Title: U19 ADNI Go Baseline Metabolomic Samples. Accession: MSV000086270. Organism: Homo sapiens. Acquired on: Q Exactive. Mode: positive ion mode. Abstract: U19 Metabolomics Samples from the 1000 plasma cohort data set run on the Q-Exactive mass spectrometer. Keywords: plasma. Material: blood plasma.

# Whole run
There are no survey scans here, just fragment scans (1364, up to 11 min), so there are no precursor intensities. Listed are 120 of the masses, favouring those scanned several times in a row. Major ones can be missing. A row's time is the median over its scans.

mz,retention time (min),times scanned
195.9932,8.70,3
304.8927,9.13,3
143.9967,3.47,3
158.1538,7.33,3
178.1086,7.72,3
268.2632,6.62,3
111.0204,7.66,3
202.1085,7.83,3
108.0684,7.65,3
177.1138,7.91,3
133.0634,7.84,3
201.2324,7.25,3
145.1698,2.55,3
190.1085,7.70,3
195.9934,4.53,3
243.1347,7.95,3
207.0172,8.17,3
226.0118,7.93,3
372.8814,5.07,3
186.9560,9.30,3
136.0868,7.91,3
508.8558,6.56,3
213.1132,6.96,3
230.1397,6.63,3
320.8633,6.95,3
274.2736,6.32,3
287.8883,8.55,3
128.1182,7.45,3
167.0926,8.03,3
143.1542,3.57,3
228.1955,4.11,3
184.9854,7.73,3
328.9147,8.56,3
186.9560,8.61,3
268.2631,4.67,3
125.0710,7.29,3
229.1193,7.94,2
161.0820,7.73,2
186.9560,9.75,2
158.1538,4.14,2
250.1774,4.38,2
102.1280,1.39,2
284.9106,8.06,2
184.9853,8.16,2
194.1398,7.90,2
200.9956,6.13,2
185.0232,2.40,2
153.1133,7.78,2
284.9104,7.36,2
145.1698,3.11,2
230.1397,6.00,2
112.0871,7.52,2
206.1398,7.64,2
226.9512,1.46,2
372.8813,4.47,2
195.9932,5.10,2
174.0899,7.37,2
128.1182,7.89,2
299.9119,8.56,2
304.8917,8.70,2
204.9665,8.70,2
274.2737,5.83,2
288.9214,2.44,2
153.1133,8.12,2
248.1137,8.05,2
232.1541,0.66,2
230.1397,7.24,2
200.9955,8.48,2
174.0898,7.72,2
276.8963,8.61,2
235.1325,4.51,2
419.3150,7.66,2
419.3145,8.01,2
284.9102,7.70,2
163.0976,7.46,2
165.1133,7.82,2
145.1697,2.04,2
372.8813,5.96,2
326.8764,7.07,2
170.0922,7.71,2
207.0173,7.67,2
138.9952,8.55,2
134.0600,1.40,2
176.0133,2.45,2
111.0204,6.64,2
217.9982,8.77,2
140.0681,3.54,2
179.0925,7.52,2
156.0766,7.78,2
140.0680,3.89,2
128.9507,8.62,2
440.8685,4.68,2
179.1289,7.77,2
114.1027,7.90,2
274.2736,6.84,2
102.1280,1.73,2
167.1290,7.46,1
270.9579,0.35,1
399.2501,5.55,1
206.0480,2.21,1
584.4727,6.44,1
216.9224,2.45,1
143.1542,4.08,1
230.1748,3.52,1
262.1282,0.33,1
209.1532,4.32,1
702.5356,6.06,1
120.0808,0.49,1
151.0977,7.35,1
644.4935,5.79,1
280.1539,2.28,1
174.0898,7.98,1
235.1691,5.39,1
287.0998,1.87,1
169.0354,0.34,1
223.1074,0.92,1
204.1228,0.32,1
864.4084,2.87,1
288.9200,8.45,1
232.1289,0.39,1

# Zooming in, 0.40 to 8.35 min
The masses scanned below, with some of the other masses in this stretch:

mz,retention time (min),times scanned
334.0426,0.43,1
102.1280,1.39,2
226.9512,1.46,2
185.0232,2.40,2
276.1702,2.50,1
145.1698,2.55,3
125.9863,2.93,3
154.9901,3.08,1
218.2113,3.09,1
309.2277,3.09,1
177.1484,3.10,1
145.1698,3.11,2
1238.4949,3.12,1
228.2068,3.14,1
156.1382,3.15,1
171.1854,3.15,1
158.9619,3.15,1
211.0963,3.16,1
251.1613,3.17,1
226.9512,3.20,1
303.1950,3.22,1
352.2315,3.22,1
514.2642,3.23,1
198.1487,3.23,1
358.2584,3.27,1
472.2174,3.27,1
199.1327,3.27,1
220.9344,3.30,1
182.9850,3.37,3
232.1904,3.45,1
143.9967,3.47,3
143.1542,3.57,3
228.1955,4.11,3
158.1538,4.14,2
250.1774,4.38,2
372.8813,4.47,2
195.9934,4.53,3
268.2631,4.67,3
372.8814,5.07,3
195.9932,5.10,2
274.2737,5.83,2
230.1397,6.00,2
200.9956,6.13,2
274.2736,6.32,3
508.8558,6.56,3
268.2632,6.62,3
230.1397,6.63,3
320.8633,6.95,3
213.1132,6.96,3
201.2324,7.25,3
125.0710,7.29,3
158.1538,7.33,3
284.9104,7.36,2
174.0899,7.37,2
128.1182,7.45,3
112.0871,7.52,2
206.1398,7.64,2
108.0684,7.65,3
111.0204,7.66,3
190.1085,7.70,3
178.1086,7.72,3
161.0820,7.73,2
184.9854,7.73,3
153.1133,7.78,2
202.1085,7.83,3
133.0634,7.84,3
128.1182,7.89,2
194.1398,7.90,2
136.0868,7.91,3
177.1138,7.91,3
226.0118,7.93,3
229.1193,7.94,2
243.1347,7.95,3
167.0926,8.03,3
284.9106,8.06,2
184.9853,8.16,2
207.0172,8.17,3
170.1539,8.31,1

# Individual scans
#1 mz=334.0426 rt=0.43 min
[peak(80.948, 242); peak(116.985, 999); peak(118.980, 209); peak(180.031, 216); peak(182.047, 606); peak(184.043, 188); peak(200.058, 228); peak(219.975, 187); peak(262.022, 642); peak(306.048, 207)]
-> Reads as metal adduct ion.

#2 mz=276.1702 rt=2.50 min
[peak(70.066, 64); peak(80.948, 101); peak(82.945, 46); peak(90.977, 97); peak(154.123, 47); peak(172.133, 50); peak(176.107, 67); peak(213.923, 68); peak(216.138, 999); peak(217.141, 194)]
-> Ranked ion formulas (unconfirmed): C15H22N3O2+ 0.33. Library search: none.

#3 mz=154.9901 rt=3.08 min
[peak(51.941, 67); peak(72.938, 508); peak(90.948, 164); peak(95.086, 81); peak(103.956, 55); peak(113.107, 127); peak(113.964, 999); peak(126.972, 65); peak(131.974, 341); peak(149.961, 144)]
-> Reads as inorganic or metal-containing ion.

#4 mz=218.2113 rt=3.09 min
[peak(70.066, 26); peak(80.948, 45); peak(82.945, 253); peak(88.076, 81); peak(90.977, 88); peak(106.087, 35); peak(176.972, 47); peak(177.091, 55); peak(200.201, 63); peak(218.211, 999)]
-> Ion formula C12H28NO2+; adduct and structure open.

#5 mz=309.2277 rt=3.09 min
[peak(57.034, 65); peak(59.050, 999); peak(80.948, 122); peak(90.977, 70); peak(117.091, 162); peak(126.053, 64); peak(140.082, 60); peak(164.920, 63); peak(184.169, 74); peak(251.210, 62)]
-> Ion C15H33O6+, likely [M+H]+ of C15H32O6; structure open. Likely class: Organooxygen compounds.
Annotated peaks: 117.091 = C6H13O2+; 59.050 = C3H7O+; 57.034 = C3H5O+
Ranked candidates for C15H32O6 [M+H]+: PPG (5), CC(O)COC(C)COC(C)COC(C)COC(C)CO, p=0.10; something else, p=0.90

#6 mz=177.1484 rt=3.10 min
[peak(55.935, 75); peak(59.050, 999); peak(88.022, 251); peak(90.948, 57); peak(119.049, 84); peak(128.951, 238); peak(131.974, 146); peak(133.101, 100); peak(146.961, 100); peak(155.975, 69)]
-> Best ion formula, uncertain: C9H21O3+. Likely class: Organooxygen compounds.
Annotated peaks: 59.050 = C3H7O+

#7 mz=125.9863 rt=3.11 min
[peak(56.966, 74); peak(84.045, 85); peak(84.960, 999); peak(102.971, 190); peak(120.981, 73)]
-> Likely calcium adduct ion: CaC3H4NO2+.

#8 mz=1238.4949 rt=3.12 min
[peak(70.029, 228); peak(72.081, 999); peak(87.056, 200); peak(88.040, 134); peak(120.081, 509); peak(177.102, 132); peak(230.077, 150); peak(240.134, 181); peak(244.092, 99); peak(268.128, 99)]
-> By mass alone: 120.081 C8H10N+, 88.040 C3H6NO2+, 87.056 C3H7N2O+, 70.029 C3H4NO+. Often a marker: 120.081 (phenylalanine immonium); isomers are possible. No confident formula. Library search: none.

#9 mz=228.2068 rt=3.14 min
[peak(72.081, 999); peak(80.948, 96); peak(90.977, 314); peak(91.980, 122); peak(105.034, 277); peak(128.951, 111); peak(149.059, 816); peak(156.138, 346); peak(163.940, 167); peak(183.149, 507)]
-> Best ion formula, uncertain: C12H26N3O+. This spectrum alone may not be enough to confirm it.
Annotated peaks: 183.149 = C10H19N2O+; 156.138 = C9H18NO+; 105.034 = C7H5O+; 72.081 = C4H10N+

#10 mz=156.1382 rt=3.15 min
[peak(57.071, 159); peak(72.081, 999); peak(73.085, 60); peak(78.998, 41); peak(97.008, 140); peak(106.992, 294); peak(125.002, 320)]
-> Ion C9H18NO+, likely [M+H]+ of C9H17NO; structure open.
Annotated peaks: 72.081 = C4H10N+; 57.071 = C4H9+

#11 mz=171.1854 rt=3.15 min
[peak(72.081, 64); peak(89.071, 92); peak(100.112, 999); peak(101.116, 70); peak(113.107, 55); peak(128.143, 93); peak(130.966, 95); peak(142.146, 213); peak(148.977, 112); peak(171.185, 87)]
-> Ion C10H23N2+, likely [M+H]+ of C10H22N2; structure open.
Annotated peaks: 171.185 = C10H23N2+ precursor; 128.143 = C8H18N+; 113.107 = C6H13N2+; 100.112 = C6H14N+; 72.081 = C4H10N+
Ranked candidates for C10H22N2 [M+H]+: N,N,N',N'-tetraethylethene-1,2-diamine, CCN(C=CN(CC)CC)CC, p=0.17; something else, p=0.83

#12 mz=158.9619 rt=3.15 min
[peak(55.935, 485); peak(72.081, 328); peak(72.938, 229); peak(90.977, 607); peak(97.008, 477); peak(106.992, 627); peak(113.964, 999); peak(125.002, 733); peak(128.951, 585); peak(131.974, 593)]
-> Reads as salt cluster ion.

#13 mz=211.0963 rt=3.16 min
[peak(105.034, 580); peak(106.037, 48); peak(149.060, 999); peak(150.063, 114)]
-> [M+H]+ of C11H14O4, probably 2-(2-Hydroxyethoxy)ethyl benzoate, O=C(OCCOCCO)c1ccccc1. Likely class: Benzene and substituted derivatives.
Annotated peaks: 149.060 = C9H9O2+ (*CCOC(=O)c1ccccc1); 105.034 = C7H5O+ benzoyl
Ranked candidates for C11H14O4 [M+H]+: 2-(2-Hydroxyethoxy)ethyl benzoate, O=C(OCCOCCO)c1ccccc1, p=0.76; something else, p=0.24

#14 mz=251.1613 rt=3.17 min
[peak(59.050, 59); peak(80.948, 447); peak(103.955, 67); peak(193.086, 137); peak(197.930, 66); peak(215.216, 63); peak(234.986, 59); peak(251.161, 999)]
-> Best ion formula, uncertain: C13H24NaO3+. Another ion of the same compound would help confirm this.

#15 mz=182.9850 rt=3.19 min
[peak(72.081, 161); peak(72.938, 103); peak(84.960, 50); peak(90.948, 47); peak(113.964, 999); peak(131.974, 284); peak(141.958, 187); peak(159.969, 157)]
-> Reads as inorganic or metal-containing ion.

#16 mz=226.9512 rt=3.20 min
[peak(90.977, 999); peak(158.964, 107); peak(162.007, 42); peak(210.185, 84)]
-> Reads as salt cluster ion.

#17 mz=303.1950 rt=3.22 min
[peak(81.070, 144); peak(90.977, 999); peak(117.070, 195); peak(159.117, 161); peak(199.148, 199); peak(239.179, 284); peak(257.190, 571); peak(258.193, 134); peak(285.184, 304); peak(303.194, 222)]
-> Ion C19H27O3+, likely [M+H]+ of C19H26O3; structure open.

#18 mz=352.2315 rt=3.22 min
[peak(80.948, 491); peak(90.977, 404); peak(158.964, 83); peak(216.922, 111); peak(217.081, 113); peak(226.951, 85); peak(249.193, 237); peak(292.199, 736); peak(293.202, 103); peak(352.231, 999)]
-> Best ion formula, uncertain: C16H34NO7+. A better scan would help confirm this. Much of the strong signal is not assigned to this ion.

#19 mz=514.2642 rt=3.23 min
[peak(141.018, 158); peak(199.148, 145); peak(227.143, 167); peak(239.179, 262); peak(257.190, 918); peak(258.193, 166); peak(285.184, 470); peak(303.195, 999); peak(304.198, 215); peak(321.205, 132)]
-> Ion C25H40NO10+, likely [M+NH4]+ of C25H36O10; structure open. A better scan would help confirm this.
Annotated peaks: 303.195 = C19H27O3+; 285.184 = C19H25O2+; 257.190 = C18H25O+; 239.179 = C18H23+; 227.143 = C16H19O+; 199.148 = C15H19+; 141.018 = C6H5O4+
Ranked candidates for C25H36O10 [M+NH4]+: Atractyligenin 2-glucuronide, C=C1C2CCC3C4(C)CC(OC5OC(C(=O)O)C(O)C(O)C5O)CC(C(=O)O)C4CCC3(C2)C1O, p=0.21; something else, p=0.79

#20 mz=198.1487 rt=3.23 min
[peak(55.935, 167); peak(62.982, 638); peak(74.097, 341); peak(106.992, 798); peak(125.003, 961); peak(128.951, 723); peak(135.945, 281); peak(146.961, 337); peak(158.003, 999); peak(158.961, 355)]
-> Best ion formula, uncertain: C11H20NO2+. A better scan would help confirm this. Much of the strong signal is not assigned to this ion.

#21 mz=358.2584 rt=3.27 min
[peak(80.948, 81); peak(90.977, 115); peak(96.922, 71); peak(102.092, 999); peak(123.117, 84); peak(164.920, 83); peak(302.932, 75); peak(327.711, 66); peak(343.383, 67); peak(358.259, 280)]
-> Best ion formula, uncertain: C19H36NO5+. A better scan would help confirm this.
Annotated peaks: 358.259 = C19H36NO5+ precursor; 123.117 = C9H15+; 102.092 = C5H12NO+

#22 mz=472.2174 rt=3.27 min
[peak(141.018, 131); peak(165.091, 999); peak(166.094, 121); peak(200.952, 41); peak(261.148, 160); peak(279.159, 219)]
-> [M+NH4]+ of C22H30O10; probably alpha-CEHC glucuronide, Cc1c(C)c2c(c(C)c1OC1OC(C(=O)O)C(O)C(O)C1O)CCC(C)(CCC(=O)O)O2 or a near isomer. Likely class: Organooxygen compounds.
Annotated peaks: 279.159 = C16H23O4+; 261.148 = C16H21O3+; 165.091 = C10H13O2+; 141.018 = C6H5O4+
Ranked candidates for C22H30O10 [M+NH4]+: alpha-CEHC glucuronide, Cc1c(C)c2c(c(C)c1OC1OC(C(=O)O)C(O)C(O)C1O)CCC(C)(CCC(=O)O)O2, p=0.36; something else, p=0.64

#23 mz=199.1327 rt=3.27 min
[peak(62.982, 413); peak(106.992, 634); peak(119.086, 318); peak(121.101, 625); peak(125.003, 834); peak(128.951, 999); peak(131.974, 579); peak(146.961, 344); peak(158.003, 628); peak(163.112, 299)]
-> Ion C11H19O3+, likely [M+H]+ of C11H18O3; structure open. Much of the strong signal is not assigned to this ion.

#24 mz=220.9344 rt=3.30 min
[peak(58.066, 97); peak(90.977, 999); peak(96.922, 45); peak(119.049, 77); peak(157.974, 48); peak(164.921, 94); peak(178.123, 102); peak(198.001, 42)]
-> Reads as inorganic or metal-containing ion.

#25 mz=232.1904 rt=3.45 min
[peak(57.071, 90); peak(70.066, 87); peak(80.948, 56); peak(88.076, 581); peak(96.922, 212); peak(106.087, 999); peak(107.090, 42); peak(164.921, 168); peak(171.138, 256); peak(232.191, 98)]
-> [M+H]+ of C12H25NO3; best candidate, uncertain: N,N-bis(2-hydroxyethyl)octanamide, CCCCCCCC(=O)N(CCO)CCO. Likely class: Fatty Acyls.
Annotated peaks: 232.191 = C12H26NO3+ precursor; 171.138 = C10H19O2+; 106.087 = C4H12NO2+; 88.076 = C4H10NO+; 70.066 = C4H8N+; 57.071 = C4H9+
Ranked candidates for C12H25NO3 [M+H]+: N,N-bis(2-hydroxyethyl)octanamide, CCCCCCCC(=O)N(CCO)CCO, p=0.68; something else, p=0.32

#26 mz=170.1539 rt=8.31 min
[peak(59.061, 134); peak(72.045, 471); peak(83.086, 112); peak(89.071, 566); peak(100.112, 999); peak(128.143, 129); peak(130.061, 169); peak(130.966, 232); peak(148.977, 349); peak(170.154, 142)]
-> Ion C10H20NO+, likely [M+H]+ of C10H19NO; structure open.
Annotated peaks: 170.154 = C10H20NO+ precursor; 128.143 = C8H18N+; 100.112 = C6H14N+; 83.086 = C6H11+; 72.045 = C3H6NO+

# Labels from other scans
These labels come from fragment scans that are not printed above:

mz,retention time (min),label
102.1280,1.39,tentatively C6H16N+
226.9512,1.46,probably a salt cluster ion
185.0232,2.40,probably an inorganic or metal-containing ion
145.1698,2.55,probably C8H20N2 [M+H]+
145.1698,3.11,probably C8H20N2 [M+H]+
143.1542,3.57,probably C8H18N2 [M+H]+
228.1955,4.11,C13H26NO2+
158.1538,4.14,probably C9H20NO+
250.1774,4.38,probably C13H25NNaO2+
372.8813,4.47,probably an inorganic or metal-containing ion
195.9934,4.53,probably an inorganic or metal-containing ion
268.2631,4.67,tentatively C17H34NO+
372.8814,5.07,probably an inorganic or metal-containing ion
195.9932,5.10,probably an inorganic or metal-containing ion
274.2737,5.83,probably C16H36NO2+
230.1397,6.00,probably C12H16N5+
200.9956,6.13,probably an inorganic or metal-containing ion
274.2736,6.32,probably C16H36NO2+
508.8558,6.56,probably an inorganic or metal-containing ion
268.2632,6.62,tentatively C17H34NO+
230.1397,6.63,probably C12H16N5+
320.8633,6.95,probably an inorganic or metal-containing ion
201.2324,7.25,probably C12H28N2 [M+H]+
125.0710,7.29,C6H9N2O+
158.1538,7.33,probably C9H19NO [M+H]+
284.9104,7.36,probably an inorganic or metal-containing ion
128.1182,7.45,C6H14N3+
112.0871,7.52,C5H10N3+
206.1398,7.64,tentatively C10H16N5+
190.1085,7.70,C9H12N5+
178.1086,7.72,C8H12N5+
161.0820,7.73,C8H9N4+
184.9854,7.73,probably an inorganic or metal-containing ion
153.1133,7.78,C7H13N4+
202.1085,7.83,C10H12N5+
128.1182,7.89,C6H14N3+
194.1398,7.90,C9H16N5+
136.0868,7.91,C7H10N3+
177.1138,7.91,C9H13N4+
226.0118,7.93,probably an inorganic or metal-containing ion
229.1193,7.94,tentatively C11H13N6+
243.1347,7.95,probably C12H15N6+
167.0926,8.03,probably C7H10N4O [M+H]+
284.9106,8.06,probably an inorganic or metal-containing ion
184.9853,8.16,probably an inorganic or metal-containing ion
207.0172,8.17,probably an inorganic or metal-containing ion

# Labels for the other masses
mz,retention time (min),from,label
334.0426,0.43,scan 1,probably a metal adduct ion
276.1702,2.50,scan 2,not assigned
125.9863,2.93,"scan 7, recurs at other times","probably a calcium adduct ion (perhaps background, or a peak's tail)"
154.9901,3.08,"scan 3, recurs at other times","probably an inorganic or metal-containing ion (perhaps background, or a peak's tail)"
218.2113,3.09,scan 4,probably C12H28NO2+
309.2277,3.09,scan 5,probably C15H32O6 [M+H]+
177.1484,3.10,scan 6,tentatively C9H21O3+
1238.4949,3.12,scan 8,not assigned
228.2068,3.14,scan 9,tentatively C12H26N3O+
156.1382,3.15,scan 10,probably C9H17NO [M+H]+
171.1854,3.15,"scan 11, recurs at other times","probably C10H22N2 [M+H]+ (perhaps background, or a peak's tail)"
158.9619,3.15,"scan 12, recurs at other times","probably a salt cluster ion (perhaps background, or a peak's tail)"
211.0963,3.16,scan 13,"likely 2-(2-Hydroxyethoxy)ethyl benzoate, C11H14O4 [M+H]+, usually a lab contaminant"
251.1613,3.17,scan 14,tentatively C13H24NaO3+
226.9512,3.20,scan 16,probably a salt cluster ion
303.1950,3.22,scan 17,probably C19H26O3 [M+H]+
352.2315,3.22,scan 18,tentatively C16H34NO7+ (the spectrum may be mixed)
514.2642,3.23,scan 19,probably C25H36O10 [M+NH4]+
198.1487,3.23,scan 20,tentatively C11H20NO2+ (the spectrum may be mixed)
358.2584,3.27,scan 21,tentatively C19H36NO5+
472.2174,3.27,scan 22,"likely alpha-CEHC glucuronide or an isomer, C22H30O10 [M+NH4]+"
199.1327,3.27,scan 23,probably C11H18O3 [M+H]+ (the spectrum may be mixed)
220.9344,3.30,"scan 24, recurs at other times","probably an inorganic or metal-containing ion (perhaps background, or a peak's tail)"
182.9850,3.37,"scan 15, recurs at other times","probably an inorganic or metal-containing ion (perhaps background, or a peak's tail)"
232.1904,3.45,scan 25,"tentatively N,N-bis(2-hydroxyethyl)octanamide, C12H25NO3 [M+H]+, usually a lab contaminant"
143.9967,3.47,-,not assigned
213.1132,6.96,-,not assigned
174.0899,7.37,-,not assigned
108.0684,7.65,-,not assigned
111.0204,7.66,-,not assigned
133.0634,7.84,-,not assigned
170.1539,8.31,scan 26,probably C10H19NO [M+H]+